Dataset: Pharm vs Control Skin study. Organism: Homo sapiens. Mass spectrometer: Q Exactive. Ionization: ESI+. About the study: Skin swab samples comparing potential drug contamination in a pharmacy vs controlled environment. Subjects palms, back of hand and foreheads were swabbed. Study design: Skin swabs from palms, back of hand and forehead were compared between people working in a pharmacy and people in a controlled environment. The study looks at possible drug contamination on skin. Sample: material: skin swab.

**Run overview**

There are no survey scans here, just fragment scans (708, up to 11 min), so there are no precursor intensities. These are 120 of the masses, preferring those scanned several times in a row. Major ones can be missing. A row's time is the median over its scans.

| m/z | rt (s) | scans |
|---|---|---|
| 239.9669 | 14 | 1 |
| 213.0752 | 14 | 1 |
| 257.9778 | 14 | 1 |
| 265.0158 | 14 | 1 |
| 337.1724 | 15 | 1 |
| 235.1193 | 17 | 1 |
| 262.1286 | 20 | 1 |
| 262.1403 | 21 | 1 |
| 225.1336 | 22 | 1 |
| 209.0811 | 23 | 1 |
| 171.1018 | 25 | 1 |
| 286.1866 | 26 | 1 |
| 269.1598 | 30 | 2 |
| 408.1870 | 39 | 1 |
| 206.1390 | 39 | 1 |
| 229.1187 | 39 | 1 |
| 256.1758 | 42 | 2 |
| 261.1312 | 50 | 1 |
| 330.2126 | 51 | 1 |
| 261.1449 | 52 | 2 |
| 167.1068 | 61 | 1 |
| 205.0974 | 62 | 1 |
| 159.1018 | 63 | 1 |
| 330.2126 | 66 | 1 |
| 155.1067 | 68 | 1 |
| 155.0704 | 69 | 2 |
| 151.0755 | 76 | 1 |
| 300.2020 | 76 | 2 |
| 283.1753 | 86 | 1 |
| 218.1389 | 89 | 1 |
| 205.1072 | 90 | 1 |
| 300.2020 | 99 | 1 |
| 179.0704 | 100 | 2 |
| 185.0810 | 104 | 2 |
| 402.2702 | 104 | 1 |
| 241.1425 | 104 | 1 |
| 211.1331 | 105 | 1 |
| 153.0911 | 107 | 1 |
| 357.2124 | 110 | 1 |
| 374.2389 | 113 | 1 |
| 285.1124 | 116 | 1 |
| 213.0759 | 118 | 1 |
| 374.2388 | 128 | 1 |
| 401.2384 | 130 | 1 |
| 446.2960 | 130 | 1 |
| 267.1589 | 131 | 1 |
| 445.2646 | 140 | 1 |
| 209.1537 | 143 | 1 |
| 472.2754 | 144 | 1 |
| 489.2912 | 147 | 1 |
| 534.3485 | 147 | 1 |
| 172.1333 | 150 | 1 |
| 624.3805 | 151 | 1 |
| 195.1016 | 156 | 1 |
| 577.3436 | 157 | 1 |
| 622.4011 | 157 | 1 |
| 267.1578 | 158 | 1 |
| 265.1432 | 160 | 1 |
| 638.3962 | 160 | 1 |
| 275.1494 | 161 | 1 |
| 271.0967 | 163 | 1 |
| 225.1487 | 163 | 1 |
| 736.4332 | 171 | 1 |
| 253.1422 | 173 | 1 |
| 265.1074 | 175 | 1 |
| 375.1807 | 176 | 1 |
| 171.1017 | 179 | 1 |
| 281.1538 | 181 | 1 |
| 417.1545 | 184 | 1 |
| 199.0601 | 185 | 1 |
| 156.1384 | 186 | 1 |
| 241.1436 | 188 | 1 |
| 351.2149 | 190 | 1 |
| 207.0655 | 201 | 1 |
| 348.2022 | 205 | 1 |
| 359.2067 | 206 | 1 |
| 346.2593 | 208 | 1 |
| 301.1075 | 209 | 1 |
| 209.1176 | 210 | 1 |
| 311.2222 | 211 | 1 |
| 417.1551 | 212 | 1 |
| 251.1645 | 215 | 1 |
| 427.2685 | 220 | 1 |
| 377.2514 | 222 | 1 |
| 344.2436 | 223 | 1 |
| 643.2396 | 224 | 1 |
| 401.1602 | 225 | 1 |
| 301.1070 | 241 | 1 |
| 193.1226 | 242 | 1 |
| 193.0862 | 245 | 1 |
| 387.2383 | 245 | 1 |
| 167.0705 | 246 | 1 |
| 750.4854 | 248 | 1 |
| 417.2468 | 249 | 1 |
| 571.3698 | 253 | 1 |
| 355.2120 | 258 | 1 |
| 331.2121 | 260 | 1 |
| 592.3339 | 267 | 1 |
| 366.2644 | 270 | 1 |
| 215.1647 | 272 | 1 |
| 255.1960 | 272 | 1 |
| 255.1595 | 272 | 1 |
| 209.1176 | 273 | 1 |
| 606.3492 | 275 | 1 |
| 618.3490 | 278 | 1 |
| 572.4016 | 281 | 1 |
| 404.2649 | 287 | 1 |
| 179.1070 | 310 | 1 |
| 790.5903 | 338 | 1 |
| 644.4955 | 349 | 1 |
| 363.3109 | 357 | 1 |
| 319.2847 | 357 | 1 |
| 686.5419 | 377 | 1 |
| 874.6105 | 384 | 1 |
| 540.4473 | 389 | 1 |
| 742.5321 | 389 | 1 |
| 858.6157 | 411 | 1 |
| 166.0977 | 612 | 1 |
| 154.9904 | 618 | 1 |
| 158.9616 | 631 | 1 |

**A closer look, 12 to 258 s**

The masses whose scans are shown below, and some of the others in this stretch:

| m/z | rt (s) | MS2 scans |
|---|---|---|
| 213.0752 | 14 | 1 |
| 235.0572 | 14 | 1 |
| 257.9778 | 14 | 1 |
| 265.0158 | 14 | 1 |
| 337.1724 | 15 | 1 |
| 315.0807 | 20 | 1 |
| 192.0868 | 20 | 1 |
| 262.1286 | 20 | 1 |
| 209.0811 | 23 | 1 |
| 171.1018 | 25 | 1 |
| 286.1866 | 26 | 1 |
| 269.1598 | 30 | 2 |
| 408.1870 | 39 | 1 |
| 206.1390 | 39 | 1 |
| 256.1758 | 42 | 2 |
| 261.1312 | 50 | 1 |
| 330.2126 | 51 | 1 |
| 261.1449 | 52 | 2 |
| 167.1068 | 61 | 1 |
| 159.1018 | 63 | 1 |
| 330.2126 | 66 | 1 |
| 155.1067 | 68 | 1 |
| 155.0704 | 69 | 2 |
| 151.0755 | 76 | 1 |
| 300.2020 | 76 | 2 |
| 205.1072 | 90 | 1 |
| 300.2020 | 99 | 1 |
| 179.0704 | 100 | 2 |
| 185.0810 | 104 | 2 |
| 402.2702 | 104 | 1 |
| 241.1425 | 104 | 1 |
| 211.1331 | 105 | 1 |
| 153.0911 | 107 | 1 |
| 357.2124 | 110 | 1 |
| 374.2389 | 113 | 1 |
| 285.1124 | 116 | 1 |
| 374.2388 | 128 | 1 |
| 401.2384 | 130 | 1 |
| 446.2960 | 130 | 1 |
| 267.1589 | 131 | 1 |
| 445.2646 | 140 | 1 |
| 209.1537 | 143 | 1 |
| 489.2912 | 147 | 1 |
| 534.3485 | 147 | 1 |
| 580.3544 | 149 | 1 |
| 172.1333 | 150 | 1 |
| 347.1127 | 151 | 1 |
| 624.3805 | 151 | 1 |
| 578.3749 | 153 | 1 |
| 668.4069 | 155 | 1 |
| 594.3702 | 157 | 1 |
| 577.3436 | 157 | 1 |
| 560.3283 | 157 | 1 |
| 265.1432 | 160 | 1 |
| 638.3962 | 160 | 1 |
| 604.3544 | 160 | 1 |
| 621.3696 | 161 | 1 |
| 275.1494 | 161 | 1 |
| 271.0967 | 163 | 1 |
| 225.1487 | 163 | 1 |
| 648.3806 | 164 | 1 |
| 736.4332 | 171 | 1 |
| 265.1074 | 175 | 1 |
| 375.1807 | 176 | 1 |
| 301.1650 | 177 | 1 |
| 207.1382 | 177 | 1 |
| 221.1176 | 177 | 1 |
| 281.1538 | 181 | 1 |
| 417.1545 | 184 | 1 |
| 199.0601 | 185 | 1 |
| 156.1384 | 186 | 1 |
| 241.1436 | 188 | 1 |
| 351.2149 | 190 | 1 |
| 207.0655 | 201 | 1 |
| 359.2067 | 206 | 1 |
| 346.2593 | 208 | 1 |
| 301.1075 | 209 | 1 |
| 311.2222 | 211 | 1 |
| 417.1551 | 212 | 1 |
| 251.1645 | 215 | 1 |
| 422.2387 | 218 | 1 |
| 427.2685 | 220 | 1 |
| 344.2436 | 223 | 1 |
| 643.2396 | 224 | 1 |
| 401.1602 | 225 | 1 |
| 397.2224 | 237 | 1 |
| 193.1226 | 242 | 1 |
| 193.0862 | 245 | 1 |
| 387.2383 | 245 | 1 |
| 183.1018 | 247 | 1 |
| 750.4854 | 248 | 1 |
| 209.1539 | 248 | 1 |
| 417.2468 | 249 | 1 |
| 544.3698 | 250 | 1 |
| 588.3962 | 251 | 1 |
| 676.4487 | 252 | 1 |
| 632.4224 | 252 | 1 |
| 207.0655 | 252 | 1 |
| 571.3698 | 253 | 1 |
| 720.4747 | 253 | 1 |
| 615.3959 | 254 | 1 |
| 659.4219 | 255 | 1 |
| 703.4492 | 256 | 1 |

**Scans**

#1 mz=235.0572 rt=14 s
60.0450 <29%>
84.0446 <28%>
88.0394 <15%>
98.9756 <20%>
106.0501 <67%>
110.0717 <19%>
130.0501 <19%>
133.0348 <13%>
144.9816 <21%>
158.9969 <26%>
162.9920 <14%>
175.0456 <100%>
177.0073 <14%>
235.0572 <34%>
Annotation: By mass alone: 130.0501 C5H8NO3+, 106.0501 C3H8NO3+, 88.0394 C3H6NO2+.

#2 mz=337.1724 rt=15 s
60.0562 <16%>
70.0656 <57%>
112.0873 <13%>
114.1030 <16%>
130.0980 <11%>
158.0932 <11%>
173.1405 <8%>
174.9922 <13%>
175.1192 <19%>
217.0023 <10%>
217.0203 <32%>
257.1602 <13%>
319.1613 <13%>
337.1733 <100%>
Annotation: C12H25N4O7+; most likely C12H24N4O7 as [M+H]+. No structure assigned.
Ranked candidates for C12H24N4O7 [M+H]+:
0.10 N2-Fructopyranosylarginine, N=C(N)NCCCC(NCC1(O)OCC(O)C(O)C1O)C(=O)O
0.06 NC(N)=NCCCC(NCC(=O)C(O)C(O)C(O)CO)C(=O)O
0.03 NC(N)=NCCCC(NC1C(O)OC(CO)C(O)C1O)C(=O)O
0.81 something else
Peaks:
70.0656: C4H8N+
112.0873: C5H10N3+
114.1030: C5H12N3+
130.0980: C5H12N3O+
158.0932: C6H12N3O2+
173.1405: C7H17N4O+
175.1192: C6H15N4O2+
257.1602: C11H21N4O3+ (loss of CH4O4)
319.1613: C12H23N4O6+ (loss of H2O)
337.1733: C12H25N4O7+ precursor

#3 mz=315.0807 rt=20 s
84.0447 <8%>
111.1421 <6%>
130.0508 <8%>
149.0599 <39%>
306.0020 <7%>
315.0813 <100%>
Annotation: Tentatively EDTA, O=C(O)CN(CCN(CC(=O)O)CC(=O)O)CC(=O)O (C10H16N2O8, [M+Na]+). This ion alone may not settle the call.
Peaks:
84.0447: C4H6NO+
130.0508: C5H8NO3+
149.0599: C9H9O2+
315.0813: C10H16N2NaO8+ precursor

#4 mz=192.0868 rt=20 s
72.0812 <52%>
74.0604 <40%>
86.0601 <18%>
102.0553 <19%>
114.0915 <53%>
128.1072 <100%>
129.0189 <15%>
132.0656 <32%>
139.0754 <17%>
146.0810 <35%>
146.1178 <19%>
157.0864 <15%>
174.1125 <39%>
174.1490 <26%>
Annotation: C7H14NO5+; most likely C7H13NO5 as [M+H]+. No structure assigned.
Ranked candidates for C7H13NO5 [M+H]+:
0.35 CC(NC(C(=O)O)C(C)O)C(=O)O
0.11 N-lactoylthreonine, CC(O)C(=O)NC(C(=O)O)C(C)O
0.07 CC(CO)NC(CC(=O)O)C(=O)O
0.47 something else
Peaks:
72.0812: C4H10N+
74.0604: C3H8NO+
86.0601: C4H8NO+
102.0553: C4H8NO2+ (loss of C3H6O3)
114.0915: C6H12NO+ (loss of CH2O4)
129.0189: C5H5O4+
132.0656: C5H10NO3+ (loss of C2H4O2)
146.0810: C6H12NO3+ (loss of CH2O2)

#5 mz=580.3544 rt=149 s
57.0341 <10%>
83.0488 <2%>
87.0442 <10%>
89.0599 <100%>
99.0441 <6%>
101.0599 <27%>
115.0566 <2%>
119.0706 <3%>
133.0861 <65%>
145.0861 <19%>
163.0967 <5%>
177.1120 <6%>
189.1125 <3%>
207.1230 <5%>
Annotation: C24H54NO14+; most likely C24H50O14 as [M+NH4]+. No structure assigned.
Ranked candidates for C24H50O14 [M+NH4]+:
0.12 OCCOCCOCCOCCOCC(O)COCCOCC(O)COCCOCCOCCOCCO (in silico)
0.88 something else
Peaks:
57.0341: C3H5O+
87.0442: C4H7O2+
89.0599: C4H9O2+
99.0441: C5H7O2+
101.0599: C5H9O2+
133.0861: C6H13O3+
145.0861: C7H13O3+
163.0967: C7H15O4+
177.1120: C8H17O4+
207.1230: C9H19O5+

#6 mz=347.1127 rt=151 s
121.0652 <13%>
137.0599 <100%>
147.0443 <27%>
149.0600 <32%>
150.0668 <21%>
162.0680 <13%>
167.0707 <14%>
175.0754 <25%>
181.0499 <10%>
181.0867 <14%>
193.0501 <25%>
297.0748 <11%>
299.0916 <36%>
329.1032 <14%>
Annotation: Ion formula C18H19O7+; adduct and structure open.
Ranked candidates for C18H20O8 [M+H-H2O]+:
0.10 guaiacylglycerol-beta-vanillic acid ether, COc1cc(C(O)C(CO)Oc2ccc(C(=O)O)cc2OC)ccc1O
0.90 something else
Peaks:
121.0652: C8H9O+
137.0599: C8H9O2+
147.0443: C9H7O2+
149.0600: C9H9O2+
150.0668: C9H10O2+•
162.0680: C10H10O2+•
167.0707: C9H11O3+
175.0754: C11H11O2+
181.0499: C9H9O4+
181.0867: C10H13O3+
193.0501: C10H9O4+
299.0916: C17H15O5+ (loss of CH4O2)
329.1032: C18H17O6+ (loss of H2O)

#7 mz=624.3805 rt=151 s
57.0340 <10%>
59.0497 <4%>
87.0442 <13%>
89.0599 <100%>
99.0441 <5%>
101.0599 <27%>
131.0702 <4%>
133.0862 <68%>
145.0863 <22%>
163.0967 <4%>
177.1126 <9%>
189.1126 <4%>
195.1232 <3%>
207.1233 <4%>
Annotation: C26H58NO15+; most likely C26H54O15 as [M+NH4]+. No structure assigned.
Peaks:
57.0340: C3H5O+
87.0442: C4H7O2+
89.0599: C4H9O2+
99.0441: C5H7O2+
101.0599: C5H9O2+
133.0862: C6H13O3+
145.0863: C7H13O3+
163.0967: C7H15O4+
177.1126: C8H17O4+

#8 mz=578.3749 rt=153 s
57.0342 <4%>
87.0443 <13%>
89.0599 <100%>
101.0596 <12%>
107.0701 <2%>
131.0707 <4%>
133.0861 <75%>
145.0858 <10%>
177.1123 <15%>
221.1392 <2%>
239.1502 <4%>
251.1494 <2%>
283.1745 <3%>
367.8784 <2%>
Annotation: C25H56NO13+; most likely C25H52O13 as [M+NH4]+. No structure assigned.
Ranked candidates for C25H52O13 [M+NH4]+:
0.19 COCCOCCOCCOCCOCCOCCOCCOCCOCCOCCOCCOCCO
0.11 CC(O)COCCOCCOCCOCCOCCOCCOCCOCCOCCOCCOCCO
0.70 something else
Peaks:
57.0342: C3H5O+
87.0443: C4H7O2+
89.0599: C4H9O2+
101.0596: C5H9O2+
131.0707: C6H11O3+
133.0861: C6H13O3+
145.0858: C7H13O3+
177.1123: C8H17O4+
239.1502: C10H23O6+

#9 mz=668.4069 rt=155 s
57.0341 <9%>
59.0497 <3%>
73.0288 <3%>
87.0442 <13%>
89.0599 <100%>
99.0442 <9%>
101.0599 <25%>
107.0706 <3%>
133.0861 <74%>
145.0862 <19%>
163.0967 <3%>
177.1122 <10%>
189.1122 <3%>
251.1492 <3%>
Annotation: C28H62NO16+; most likely C28H58O16 as [M+NH4]+. No structure assigned.
Peaks:
57.0341: C3H5O+
87.0442: C4H7O2+
89.0599: C4H9O2+
99.0442: C5H7O2+
101.0599: C5H9O2+
133.0861: C6H13O3+
145.0862: C7H13O3+
177.1122: C8H17O4+

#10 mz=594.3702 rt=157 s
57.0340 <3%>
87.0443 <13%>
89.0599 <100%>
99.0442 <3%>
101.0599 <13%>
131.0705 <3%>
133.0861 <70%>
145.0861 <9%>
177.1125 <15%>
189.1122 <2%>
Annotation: C25H56NO14+; most likely C25H52O14 as [M+NH4]+. No structure assigned.
Ranked candidates for C25H52O14 [M+NH4]+:
0.07 OCCOCCOCCOCCOCCOCCOCC(O)COCCOCCOCCOCCOCCO (in silico)
0.05 OCCOCCOCCOCCOCCOCCOCCOCCOCCOCCOCCOCC(O)CO (in silico)
0.04 COC(O)COCCOCCOCCOCCOCCOCCOCCOCCOCCOCCOCCO
0.03 OCCOCCOCCOCCOCCOCCOCCOCC(O)COCCOCCOCCOCCO (in silico)
0.81 something else
Peaks:
87.0443: C4H7O2+
89.0599: C4H9O2+
101.0599: C5H9O2+
133.0861: C6H13O3+
145.0861: C7H13O3+
177.1125: C8H17O4+

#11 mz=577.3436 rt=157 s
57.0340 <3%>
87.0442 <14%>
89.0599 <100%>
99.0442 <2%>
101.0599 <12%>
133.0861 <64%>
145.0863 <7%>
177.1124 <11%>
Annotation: Elutes with scan 10, and together they fit one molecule, C25H52O14, as [M+NH4]+ there and [M+H]+ here. That would make the ion C25H53O14+.
Peaks:
87.0442: C4H7O2+
89.0599: C4H9O2+
101.0599: C5H9O2+
133.0861: C6H13O3+
145.0863: C7H13O3+
177.1124: C8H17O4+

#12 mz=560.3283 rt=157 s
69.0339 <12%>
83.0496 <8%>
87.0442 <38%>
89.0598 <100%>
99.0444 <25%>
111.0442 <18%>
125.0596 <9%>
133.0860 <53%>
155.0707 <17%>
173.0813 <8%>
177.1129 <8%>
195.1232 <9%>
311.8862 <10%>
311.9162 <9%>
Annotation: C24H50NO13+; most likely C24H46O13 as [M+NH4]+. No structure assigned.
Peaks:
69.0339: C4H5O+
83.0496: C5H7O+
87.0442: C4H7O2+
89.0598: C4H9O2+
99.0444: C5H7O2+
111.0442: C6H7O2+
125.0596: C7H9O2+
133.0860: C6H13O3+
155.0707: C8H11O3+
173.0813: C8H13O4+
177.1129: C8H17O4+
195.1232: C8H19O5+

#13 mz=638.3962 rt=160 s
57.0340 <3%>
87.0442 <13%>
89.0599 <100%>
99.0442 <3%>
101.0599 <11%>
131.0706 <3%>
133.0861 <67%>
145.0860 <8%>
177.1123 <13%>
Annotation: C27H60NO15+; most likely C27H56O15 as [M+NH4]+. No structure assigned.
Ranked candidates for C27H56O15 [M+NH4]+:
0.11 OCCOCCOCCOCCOCCOCCOCCOCCOCCOCCOCCOCOCCOCCO
0.10 OCCOCCOCCOCCOCCOCCOCC(O)COCCOCCOCCOCCOCCOCCO (in silico)
0.79 something else
Peaks:
87.0442: C4H7O2+
89.0599: C4H9O2+
101.0599: C5H9O2+
133.0861: C6H13O3+
145.0860: C7H13O3+
177.1123: C8H17O4+

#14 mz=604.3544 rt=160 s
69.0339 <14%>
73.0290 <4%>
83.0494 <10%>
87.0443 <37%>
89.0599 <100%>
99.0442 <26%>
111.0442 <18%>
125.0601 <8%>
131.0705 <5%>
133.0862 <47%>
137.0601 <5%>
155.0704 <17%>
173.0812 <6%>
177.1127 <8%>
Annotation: C26H54NO14+; most likely C26H50O14 as [M+NH4]+. No structure assigned.
Peaks:
69.0339: C4H5O+
73.0290: C3H5O2+
83.0494: C5H7O+
87.0443: C4H7O2+
89.0599: C4H9O2+
99.0442: C5H7O2+
111.0442: C6H7O2+
125.0601: C7H9O2+
131.0705: C6H11O3+
133.0862: C6H13O3+
137.0601: C8H9O2+
155.0704: C8H11O3+
173.0812: C8H13O4+
177.1127: C8H17O4+

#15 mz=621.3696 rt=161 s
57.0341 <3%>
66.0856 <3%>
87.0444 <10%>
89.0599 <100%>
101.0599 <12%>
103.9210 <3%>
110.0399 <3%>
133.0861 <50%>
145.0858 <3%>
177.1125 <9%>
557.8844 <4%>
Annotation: Comes out with scan 13, and together they fit one molecule, C27H56O15, as [M+NH4]+ there and [M+H]+ here. So this ion is probably C27H57O15+.
Ranked candidates for C27H56O15 [M+H]+:
0.14 OCCOCCOCCOCCOCCOCCOCC(O)COCCOCCOCCOCCOCCOCCO (in silico)
0.13 OCCOCCOCCOCCOCCOCCOCCOCCOCCOCCOCCOCOCCOCCO
0.03 COC(O)COCCOCCOCCOCCOCCOCCOCCOCCOCCOCCOCCOCCO
0.70 something else
Peaks:
87.0444: C4H7O2+
89.0599: C4H9O2+
101.0599: C5H9O2+
133.0861: C6H13O3+
177.1125: C8H17O4+

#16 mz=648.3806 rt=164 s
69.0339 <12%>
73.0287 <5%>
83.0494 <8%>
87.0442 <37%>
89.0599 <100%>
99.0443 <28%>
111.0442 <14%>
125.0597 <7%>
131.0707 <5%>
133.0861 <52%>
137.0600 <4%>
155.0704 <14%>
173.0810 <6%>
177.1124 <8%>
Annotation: C28H58NO15+; most likely C28H54O15 as [M+NH4]+. No structure assigned.
Ranked candidates for C28H54O15 [M+NH4]+:
0.14 OCCOCCOCCOCCOCCOCCOC1COC2C(OCCOCCOCCOCCOCCO)COC12 (in silico)
0.86 something else
Peaks:
69.0339: C4H5O+
73.0287: C3H5O2+
83.0494: C5H7O+
87.0442: C4H7O2+
89.0599: C4H9O2+
99.0443: C5H7O2+
111.0442: C6H7O2+
125.0597: C7H9O2+
131.0707: C6H11O3+
133.0861: C6H13O3+
155.0704: C8H11O3+
173.0810: C8H13O4+
177.1124: C8H17O4+

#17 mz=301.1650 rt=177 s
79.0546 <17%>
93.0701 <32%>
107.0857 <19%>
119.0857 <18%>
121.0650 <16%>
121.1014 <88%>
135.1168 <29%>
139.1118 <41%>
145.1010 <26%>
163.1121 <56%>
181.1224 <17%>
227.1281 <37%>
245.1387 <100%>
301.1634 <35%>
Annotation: Ion formula C15H25O6+; adduct and structure open.
Peaks:
79.0546: C6H7+
93.0701: C7H9+
107.0857: C8H11+
119.0857: C9H11+
121.0650: C8H9O+
121.1014: C9H13+
135.1168: C10H15+
139.1118: C9H15O+
145.1010: C11H13+
163.1121: C11H15O+
181.1224: C11H17O2+
227.1281: C12H19O4+ (loss of C3H6O2)
245.1387: C12H21O5+ (loss of C3H4O)
301.1634: C15H25O6+ precursor

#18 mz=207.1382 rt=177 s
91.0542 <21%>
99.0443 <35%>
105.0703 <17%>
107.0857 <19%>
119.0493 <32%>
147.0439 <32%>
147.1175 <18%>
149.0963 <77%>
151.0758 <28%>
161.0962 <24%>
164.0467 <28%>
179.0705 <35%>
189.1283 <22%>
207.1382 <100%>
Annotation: Ion formula C13H19O2+; adduct and structure open.
Peaks:
91.0542: C7H7+
99.0443: C5H7O2+
105.0703: C8H9+
107.0857: C8H11+
119.0493: C8H7O+ (loss of C5H12O)
147.1175: C11H15+ (loss of C2H4O2)
149.0963: C10H13O+ (loss of C3H6O)
151.0758: C9H11O2+ (loss of C4H8)
161.0962: C11H13O+ (loss of C2H6O)
189.1283: C13H17O+ (loss of H2O)
207.1382: C13H19O2+ precursor

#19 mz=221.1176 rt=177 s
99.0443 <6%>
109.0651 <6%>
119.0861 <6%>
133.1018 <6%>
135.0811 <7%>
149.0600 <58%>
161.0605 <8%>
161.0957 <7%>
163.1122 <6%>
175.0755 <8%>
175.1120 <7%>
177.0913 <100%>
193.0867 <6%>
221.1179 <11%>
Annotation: Ion formula C13H17O3+; adduct and structure open.
Peaks:
99.0443: C5H7O2+
109.0651: C7H9O+
119.0861: C9H11+
133.1018: C10H13+ (loss of C3H4O3)
135.0811: C9H11O+ (loss of C4H6O2)
149.0600: C9H9O2+ (loss of C4H8O)
161.0605: C10H9O2+ (loss of C3H8O)
161.0957: C11H13O+ (loss of C2H4O2)
163.1122: C11H15O+ (loss of C2H2O2)
175.0755: C11H11O2+ (loss of C2H6O)
175.1120: C12H15O+ (loss of CH2O2)
177.0913: C11H13O2+ (loss of C2H4O)
193.0867: C11H13O3+ (loss of C2H4)
221.1179: C13H17O3+ precursor

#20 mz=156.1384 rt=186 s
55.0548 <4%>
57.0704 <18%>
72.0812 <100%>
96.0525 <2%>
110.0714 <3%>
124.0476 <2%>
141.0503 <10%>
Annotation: Ion formula C9H18NO+; adduct and structure open.
Peaks:
57.0704: C4H9+ (loss of C5H9NO)
72.0812: C4H10N+ (loss of C5H8O)

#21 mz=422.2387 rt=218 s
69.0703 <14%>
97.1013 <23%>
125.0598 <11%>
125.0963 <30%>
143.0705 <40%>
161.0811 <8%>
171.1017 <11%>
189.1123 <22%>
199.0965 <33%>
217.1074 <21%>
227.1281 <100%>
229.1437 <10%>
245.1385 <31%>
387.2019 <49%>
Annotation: Best ion formula, uncertain: C19H36NO9+.
Peaks:
69.0703: C5H9+
97.1013: C7H13+
125.0598: C7H9O2+
125.0963: C8H13O+
143.0705: C7H11O3+
161.0811: C7H13O4+
171.1017: C9H15O3+
189.1123: C9H17O4+
199.0965: C10H15O4+
217.1074: C10H17O5+
227.1281: C12H19O4+
229.1437: C12H21O4+
245.1385: C12H21O5+
387.2019: C19H31O8+ (loss of H2O + NH3)

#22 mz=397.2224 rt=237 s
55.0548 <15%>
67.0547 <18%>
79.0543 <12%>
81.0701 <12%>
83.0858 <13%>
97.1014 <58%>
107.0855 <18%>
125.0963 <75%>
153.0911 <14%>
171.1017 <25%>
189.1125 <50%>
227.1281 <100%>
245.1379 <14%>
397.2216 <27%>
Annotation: Ion formula C21H33O7+; adduct and structure open. This ion alone may not settle the call.
Peaks:
55.0548: C4H7+
67.0547: C5H7+
79.0543: C6H7+
81.0701: C6H9+
83.0858: C6H11+
97.1014: C7H13+
107.0855: C8H11+
125.0963: C8H13O+
153.0911: C9H13O2+
171.1017: C9H15O3+
189.1125: C9H17O4+
227.1281: C12H19O4+
245.1379: C12H21O5+
397.2216: C21H33O7+ precursor

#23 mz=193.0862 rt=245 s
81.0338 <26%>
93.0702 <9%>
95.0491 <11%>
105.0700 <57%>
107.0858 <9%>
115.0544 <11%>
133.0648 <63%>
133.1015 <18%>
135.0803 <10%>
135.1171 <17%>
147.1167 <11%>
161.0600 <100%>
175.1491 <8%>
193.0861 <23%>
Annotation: Ion formula C11H13O3+; adduct and structure open.
Peaks:
81.0338: C5H5O+
93.0702: C7H9+
95.0491: C6H7O+ (loss of C5H6O2)
105.0700: C8H9+ (loss of C3H4O3)
107.0858: C8H11+ (loss of C3H2O3)
115.0544: C9H7+ (loss of C2H6O3)
133.0648: C9H9O+ (loss of C2H4O2)
135.0803: C9H11O+ (loss of C2H2O2)
161.0600: C10H9O2+ (loss of CH4O)
193.0861: C11H13O3+ precursor

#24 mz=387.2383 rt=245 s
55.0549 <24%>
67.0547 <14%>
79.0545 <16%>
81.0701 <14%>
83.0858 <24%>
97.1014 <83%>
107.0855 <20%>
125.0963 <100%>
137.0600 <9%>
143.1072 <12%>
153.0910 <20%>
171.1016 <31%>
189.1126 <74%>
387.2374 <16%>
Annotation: Ion formula C20H35O7+; adduct and structure open.
Peaks:
55.0549: C4H7+
67.0547: C5H7+
79.0545: C6H7+
81.0701: C6H9+
83.0858: C6H11+
97.1014: C7H13+
107.0855: C8H11+
125.0963: C8H13O+
137.0600: C8H9O2+
143.1072: C8H15O2+
153.0910: C9H13O2+
171.1016: C9H15O3+
189.1126: C9H17O4+
387.2374: C20H35O7+ precursor

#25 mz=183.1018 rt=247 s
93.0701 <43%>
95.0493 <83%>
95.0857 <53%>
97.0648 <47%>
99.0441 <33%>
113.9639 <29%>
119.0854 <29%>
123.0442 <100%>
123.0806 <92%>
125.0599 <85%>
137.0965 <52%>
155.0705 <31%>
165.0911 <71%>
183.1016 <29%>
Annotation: Ion formula C10H15O3+; adduct and structure open.
Peaks:
93.0701: C7H9+ (loss of C3H6O3)
95.0493: C6H7O+ (loss of C4H8O2)
95.0857: C7H11+ (loss of C3H4O3)
97.0648: C6H9O+ (loss of C4H6O2)
99.0441: C5H7O2+ (loss of C5H8O)
119.0854: C9H11+ (loss of CH2O2 + H2O)
123.0442: C7H7O2+ (loss of C3H8O)
123.0806: C8H11O+ (loss of C2H4O2)
125.0599: C7H9O2+ (loss of C3H6O)
137.0965: C9H13O+ (loss of CH2O2)
155.0705: C8H11O3+ (loss of C2H4)
165.0911: C10H13O2+ (loss of H2O)
183.1016: C10H15O3+ precursor

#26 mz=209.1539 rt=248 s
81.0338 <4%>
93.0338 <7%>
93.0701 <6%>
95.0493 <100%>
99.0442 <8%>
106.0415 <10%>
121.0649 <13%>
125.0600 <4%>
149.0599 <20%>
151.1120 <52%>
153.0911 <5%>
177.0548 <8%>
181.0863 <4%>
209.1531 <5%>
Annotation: Ion formula C13H21O2+; adduct and structure open.
Peaks:
81.0338: C5H5O+
93.0338: C6H5O+
93.0701: C7H9+
95.0493: C6H7O+
99.0442: C5H7O2+
106.0415: C7H6O+•
121.0649: C8H9O+ (loss of C5H12O)
125.0600: C7H9O2+ (loss of C6H12)
151.1120: C10H15O+ (loss of C3H6O)
153.0911: C9H13O2+ (loss of C4H8)
209.1531: C13H21O2+ precursor

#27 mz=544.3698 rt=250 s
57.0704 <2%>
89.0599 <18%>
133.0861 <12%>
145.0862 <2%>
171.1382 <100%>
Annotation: C25H54NO11+; most likely C25H50O11 as [M+NH4]+. No structure assigned.
Ranked candidates for C25H50O11 [M+NH4]+:
0.14 CCCCCCCC(=O)OCCOCCOCCOCC(O)COCCOCCOCCOCCO (in silico)
0.04 CCCCCCCC(=O)OCCOCC(O)COCCOCCOCCOCCOCCOCCO (in silico)
0.03 CCCCCCCC(=O)OCCOCCOCCOCCOCC(O)COCCOCCOCCO (in silico)
0.79 something else
Peaks:
89.0599: C4H9O2+
133.0861: C6H13O3+
171.1382: C10H19O2+

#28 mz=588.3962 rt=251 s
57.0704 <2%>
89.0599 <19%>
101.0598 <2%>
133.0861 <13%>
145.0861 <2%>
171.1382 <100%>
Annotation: C27H58NO12+; most likely C27H54O12 as [M+NH4]+. No structure assigned. Likely class: Glycerolipids.
Ranked candidates for C27H54O12 [M+NH4]+:
0.48 CCCCCCCC(=O)OCCOCCOCCOCCOCC(O)COCCOCCOCCOCCO
0.08 CCCCCCCC(=O)OCCOCCOCCOCCOCCOCCOCCOCCOCC(O)CO
0.44 something else
Peaks:
89.0599: C4H9O2+
133.0861: C6H13O3+
171.1382: C10H19O2+

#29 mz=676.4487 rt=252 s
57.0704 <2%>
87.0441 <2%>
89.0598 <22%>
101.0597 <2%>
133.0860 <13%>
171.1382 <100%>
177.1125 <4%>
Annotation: C31H66NO14+; most likely C31H62O14 as [M+NH4]+. No structure assigned. Likely class: Glycerolipids.
Ranked candidates for C31H62O14 [M+NH4]+:
0.11 CCCCCCCC(=O)OCCOCCOCCOCCOCCOCCOCC(O)COCCOCCOCCOCCO (in silico)
0.04 CCCCCCCC(=O)OCCOCCOCCOCCOCCOCCOCCOCCOCCOCCOCC(O)CO (in silico)
0.03 CCCCCCCC(=O)OCCOCCOCCOCCOCCOCCOCCOCC(O)COCCOCCOCCO (in silico)
0.82 something else
Peaks:
89.0598: C4H9O2+
133.0860: C6H13O3+
171.1382: C10H19O2+

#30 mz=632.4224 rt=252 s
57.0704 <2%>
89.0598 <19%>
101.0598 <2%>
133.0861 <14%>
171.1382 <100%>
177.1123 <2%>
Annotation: C29H62NO13+; most likely C29H58O13 as [M+NH4]+. No structure assigned.
Ranked candidates for C29H58O13 [M+NH4]+:
0.09 CCCCCCCC(=O)OCCOCCOCCOCCOCCOCC(O)COCCOCCOCCOCCO (in silico)
0.06 CCCCCCCC(=O)OCCOCCOCCOCCOCCOCCOCCOCCOCCOCC(O)CO (in silico)
0.85 something else
Peaks:
89.0598: C4H9O2+
133.0861: C6H13O3+
171.1382: C10H19O2+

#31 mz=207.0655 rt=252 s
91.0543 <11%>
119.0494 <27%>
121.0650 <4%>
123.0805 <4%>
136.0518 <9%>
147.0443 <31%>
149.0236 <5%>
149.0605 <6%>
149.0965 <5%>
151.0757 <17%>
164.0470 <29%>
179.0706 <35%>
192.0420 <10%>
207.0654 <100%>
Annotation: C11H11O4+; most likely C11H10O4 as [M+H]+. No structure assigned.
Peaks:
91.0543: C7H7+
119.0494: C8H7O+ (loss of C3H4O3)
121.0650: C8H9O+ (loss of C3H2O3)
123.0805: C8H11O+ (loss of C3O3)
136.0518: C8H8O2+•
147.0443: C9H7O2+ (loss of C2H4O2)
149.0236: C8H5O3+ (loss of C3H6O)
149.0605: C9H9O2+ (loss of C2H2O2)
151.0757: C9H11O2+ (loss of C2O2)
164.0470: C9H8O3+•
179.0706: C10H11O3+ (loss of CO)
192.0420: C10H8O4+•
207.0654: C11H11O4+ precursor

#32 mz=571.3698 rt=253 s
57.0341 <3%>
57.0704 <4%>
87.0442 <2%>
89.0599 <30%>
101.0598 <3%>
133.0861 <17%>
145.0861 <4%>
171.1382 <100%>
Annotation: Elutes with scan 28, and the two masses fit one molecule, C27H54O12, as [M+NH4]+ there and [M+H]+ here. [M+H]+ of C27H54O12; a weak lead is CCCCCCCC(=O)OCCOCCOCCOCCOCC(O)COCCOCCOCCOCCO or something close to it.
Ranked candidates for C27H54O12 [M+H]+:
0.41 CCCCCCCC(=O)OCCOCCOCCOCCOCC(O)COCCOCCOCCOCCO
0.05 CCCCCCCC(=O)OCCOCCOCCOCCOCCOCCOCCOCCOCC(O)CO
0.54 something else
Peaks:
89.0599: C4H9O2+
133.0861: C6H13O3+
145.0861: C7H13O3+
171.1382: C10H19O2+

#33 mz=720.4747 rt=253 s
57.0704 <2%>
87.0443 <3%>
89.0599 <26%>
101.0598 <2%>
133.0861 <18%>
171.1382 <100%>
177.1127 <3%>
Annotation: C33H70NO15+; most likely C33H66O15 as [M+NH4]+. No structure assigned.
Ranked candidates for C33H66O15 [M+NH4]+:
0.07 CCCCCCCC(=O)OCCOCCOCCOCCOCCOCCOCCOCC(O)COCCOCCOCCOCCO (in silico)
0.05 CCCCCCCC(=O)OCCOCC(O)COCCOCCOCCOCCOCCOCCOCCOCCOCCOCCO (in silico)
0.03 CCCCCCCC(=O)OCCOCCOCCOCCOCCOCCOCCOCCOCCOCCOCCOCC(O)CO (in silico)
0.85 something else
Peaks:
89.0599: C4H9O2+
133.0861: C6H13O3+
171.1382: C10H19O2+

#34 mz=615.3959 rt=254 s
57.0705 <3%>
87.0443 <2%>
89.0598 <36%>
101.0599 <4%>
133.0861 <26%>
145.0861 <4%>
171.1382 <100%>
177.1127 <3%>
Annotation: Elutes with scan 30, and together they fit one molecule, C29H58O13, as [M+NH4]+ there and [M+H]+ here. The ion is then C29H59O13+.
Peaks:
89.0598: C4H9O2+
133.0861: C6H13O3+
145.0861: C7H13O3+
171.1382: C10H19O2+

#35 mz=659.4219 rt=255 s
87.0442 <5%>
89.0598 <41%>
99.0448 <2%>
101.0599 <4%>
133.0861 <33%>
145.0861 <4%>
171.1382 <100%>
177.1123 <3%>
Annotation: Appears at about the same time as scan 29, and together they fit one molecule, C31H62O14, as [M+NH4]+ there and [M+H]+ here. The ion is then C31H63O14+.
Peaks:
87.0442: C4H7O2+
89.0598: C4H9O2+
133.0861: C6H13O3+
145.0861: C7H13O3+
171.1382: C10H19O2+

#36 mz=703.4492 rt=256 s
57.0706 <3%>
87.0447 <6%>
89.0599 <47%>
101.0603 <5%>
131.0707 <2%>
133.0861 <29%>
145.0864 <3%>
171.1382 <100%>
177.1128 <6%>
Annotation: Elutes with scan 33, and together they fit one molecule, C33H66O15, as [M+NH4]+ there and [M+H]+ here. From this scan alone: Formula candidates: C33H67O15+, score 0.41; C34H63N4O11+, score 0.10. By mass alone: 171.1382 C10H19O2+, 133.0861 C6H13O3+, 89.0599 C4H9O2+, 87.0447 C4H7O2+. Often a marker: 133.0861 (polyethylene glycol unit), 89.0599 (polyethylene glycol unit); isomers are possible.

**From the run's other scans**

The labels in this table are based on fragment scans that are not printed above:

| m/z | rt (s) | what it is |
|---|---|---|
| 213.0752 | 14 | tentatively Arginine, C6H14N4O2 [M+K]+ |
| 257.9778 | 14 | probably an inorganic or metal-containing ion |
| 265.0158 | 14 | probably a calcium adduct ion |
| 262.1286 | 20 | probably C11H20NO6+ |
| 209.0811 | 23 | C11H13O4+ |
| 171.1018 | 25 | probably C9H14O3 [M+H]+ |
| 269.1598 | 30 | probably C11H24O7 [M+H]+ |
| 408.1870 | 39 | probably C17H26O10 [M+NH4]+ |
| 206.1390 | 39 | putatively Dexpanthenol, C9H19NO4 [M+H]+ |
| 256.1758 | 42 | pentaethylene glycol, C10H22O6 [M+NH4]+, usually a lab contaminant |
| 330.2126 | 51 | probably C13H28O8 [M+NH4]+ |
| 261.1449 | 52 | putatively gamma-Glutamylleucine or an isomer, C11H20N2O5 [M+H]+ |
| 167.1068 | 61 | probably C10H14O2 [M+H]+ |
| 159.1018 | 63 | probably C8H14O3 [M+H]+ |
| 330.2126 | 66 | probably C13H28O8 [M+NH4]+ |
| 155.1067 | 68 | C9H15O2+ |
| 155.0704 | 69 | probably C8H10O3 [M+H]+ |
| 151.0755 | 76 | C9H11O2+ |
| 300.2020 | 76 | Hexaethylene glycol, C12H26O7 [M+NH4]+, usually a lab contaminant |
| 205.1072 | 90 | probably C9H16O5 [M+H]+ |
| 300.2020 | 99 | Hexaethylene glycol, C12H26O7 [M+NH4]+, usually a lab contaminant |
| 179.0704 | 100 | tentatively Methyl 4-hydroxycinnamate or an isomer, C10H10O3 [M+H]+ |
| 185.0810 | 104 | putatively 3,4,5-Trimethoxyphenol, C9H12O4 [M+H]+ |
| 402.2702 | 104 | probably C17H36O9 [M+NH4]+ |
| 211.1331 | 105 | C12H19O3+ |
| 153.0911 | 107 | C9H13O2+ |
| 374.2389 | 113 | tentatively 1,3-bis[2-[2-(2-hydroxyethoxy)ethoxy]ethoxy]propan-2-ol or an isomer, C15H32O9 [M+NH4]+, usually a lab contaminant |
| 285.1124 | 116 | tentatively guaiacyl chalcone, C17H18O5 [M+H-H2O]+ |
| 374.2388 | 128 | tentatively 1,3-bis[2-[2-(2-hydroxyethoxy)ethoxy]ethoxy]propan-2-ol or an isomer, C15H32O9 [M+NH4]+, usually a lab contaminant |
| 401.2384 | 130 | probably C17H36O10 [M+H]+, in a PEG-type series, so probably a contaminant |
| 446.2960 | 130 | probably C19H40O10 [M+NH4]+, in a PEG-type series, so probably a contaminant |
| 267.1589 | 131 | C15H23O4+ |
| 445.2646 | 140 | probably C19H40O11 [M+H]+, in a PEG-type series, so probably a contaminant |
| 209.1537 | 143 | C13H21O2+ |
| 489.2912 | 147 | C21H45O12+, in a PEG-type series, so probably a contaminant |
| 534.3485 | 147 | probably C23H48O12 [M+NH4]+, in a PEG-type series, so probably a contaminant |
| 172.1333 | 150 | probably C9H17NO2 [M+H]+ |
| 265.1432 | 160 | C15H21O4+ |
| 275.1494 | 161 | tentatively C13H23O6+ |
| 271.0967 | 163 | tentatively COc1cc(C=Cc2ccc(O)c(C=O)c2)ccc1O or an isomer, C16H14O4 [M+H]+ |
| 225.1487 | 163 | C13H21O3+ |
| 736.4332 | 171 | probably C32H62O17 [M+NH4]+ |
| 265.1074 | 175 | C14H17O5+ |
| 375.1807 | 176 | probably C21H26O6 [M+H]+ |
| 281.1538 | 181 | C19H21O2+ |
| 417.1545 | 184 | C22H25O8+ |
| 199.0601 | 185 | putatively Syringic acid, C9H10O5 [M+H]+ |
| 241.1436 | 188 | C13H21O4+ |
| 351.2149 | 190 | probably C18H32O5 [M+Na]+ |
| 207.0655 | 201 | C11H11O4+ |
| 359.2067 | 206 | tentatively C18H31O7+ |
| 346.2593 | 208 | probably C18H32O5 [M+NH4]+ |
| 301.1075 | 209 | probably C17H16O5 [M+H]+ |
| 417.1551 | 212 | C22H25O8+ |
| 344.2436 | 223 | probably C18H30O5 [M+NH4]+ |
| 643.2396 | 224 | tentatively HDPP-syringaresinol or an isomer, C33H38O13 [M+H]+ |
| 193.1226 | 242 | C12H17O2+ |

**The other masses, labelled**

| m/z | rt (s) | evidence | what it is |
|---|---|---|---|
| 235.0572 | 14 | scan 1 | unknown |
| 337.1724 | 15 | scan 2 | probably C12H24N4O7 [M+H]+ |
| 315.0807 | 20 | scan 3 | tentatively EDTA, C10H16N2O8 [M+Na]+, usually a lab contaminant |
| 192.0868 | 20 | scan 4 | probably C7H13NO5 [M+H]+ |
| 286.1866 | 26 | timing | probably [M+NH4]+ of the molecule that gives 269.1598 (C11H24O7) |
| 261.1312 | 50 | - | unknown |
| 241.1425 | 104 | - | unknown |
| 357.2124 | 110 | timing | probably [M+H]+ of the molecule that gives 374.2389 (C15H32O9), usually a lab contaminant |
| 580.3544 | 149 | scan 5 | probably C24H50O14 [M+NH4]+, in a PEG-type series, so probably a contaminant |
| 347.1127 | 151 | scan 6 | C18H19O7+ |
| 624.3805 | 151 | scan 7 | probably C26H54O15 [M+NH4]+, in a PEG-type series, so probably a contaminant |
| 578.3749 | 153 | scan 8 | probably C25H52O13 [M+NH4]+, in a PEG-type series, so probably a contaminant |
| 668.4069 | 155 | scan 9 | probably C28H58O16 [M+NH4]+, in a PEG-type series, so probably a contaminant |
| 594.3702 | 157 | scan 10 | probably C25H52O14 [M+NH4]+, in a PEG-type series, so probably a contaminant |
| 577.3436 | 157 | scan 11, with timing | probably [M+H]+ of the molecule that gives 594.3702 (C25H52O14), in a PEG-type series, so probably a contaminant |
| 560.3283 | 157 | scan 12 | probably C24H46O13 [M+NH4]+, in a PEG-type series, so probably a contaminant |
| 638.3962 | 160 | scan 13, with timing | probably [M+NH4]+ of the molecule that gives 621.3696 (C27H56O15), in a PEG-type series, so probably a contaminant |
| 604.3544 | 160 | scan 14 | probably C26H50O14 [M+NH4]+, in a PEG-type series, so probably a contaminant |
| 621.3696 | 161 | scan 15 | probably C27H56O15 [M+H]+, in a PEG-type series, so probably a contaminant |
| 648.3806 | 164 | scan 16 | probably C28H54O15 [M+NH4]+, in a PEG-type series, so probably a contaminant |
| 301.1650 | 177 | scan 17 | C15H25O6+ |
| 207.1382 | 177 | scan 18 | C13H19O2+ |
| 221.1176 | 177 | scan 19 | C13H17O3+ |
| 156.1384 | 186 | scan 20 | C9H18NO+ |
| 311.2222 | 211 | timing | probably [M+H-H2O]+ of the molecule that gives 346.2593 (C18H32O5) |
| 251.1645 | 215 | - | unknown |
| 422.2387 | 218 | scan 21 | tentatively C19H36NO9+ |
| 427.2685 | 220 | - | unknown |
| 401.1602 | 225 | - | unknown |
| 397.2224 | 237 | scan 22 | probably C21H33O7+ |
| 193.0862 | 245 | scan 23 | C11H13O3+ |
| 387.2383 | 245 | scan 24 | C20H35O7+ |
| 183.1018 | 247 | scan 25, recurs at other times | C10H15O3+ (perhaps background, or a peak's tail) |
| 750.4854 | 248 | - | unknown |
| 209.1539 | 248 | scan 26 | C13H21O2+ |
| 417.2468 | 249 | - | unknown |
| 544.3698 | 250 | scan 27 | probably C25H50O11 [M+NH4]+, in a PEG-type series, so probably a contaminant |
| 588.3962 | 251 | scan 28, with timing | probably [M+NH4]+ of the molecule that gives 571.3698 (tentatively CCCCCCCC(=O)OCCOCCOCCOCCOCC(O)COCCOCCOCCOCCO or an isomer), usually a lab contaminant |
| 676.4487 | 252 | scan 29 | probably C31H62O14 [M+NH4]+, in a PEG-type series, so probably a contaminant |
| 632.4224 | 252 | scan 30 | probably C29H58O13 [M+NH4]+, in a PEG-type series, so probably a contaminant |
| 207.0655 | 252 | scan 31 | probably C11H10O4 [M+H]+ |
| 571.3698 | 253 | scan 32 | tentatively CCCCCCCC(=O)OCCOCCOCCOCCOCC(O)COCCOCCOCCOCCO or an isomer, C27H54O12 [M+H]+, usually a lab contaminant |
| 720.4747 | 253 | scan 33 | probably C33H66O15 [M+NH4]+, in a PEG-type series, so probably a contaminant |
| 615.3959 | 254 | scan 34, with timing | probably [M+H]+ of the molecule that gives 632.4224 (C29H58O13), in a PEG-type series, so probably a contaminant |
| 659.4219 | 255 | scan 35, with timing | probably [M+H]+ of the molecule that gives 676.4487 (C31H62O14), in a PEG-type series, so probably a contaminant |
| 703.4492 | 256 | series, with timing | probably [M+H]+ of the molecule that gives 720.4747 (C33H66O15), in a PEG-type series, so probably a contaminant |

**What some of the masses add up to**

- At 30 s, 2 masses probably come from one molecule, C11H24O7: 269.1598 [M+H]+ and 286.1866 [M+NH4]+.
- At 113 s, 2 masses probably come from one molecule, tentatively 1,3-bis[2-[2-(2-hydroxyethoxy)ethoxy]ethoxy]propan-2-ol or an isomer (C15H32O9), usually a lab contaminant: 374.2389 [M+NH4]+ and 357.2124 [M+H]+.
- At 157 s, 2 masses probably come from one molecule, C25H52O14, in a PEG-type series, so probably a contaminant: 594.3702 [M+NH4]+ and 577.3436 [M+H]+.
- At 161 s, 2 masses probably come from one molecule, C27H56O15, in a PEG-type series, so probably a contaminant: 621.3696 [M+H]+ and 638.3962 [M+NH4]+.
- At 208 s, 2 masses probably come from one molecule, C18H32O5: 346.2593 [M+NH4]+ and 311.2222 [M+H-H2O]+.
- At 252 s, 2 masses probably come from one molecule, C31H62O14, in a PEG-type series, so probably a contaminant: 676.4487 [M+NH4]+ and 659.4219 [M+H]+.
- At 252 s, 2 masses probably come from one molecule, C29H58O13, in a PEG-type series, so probably a contaminant: 632.4224 [M+NH4]+ and 615.3959 [M+H]+.
- At 253 s, 2 masses probably come from one molecule, tentatively CCCCCCCC(=O)OCCOCCOCCOCCOCC(O)COCCOCCOCCOCCO or an isomer (C27H54O12), usually a lab contaminant: 571.3698 [M+H]+ and 588.3962 [M+NH4]+.
- At 253 s, 2 masses probably come from one molecule, C33H66O15, in a PEG-type series, so probably a contaminant: 720.4747 [M+NH4]+ and 703.4492 [M+H]+.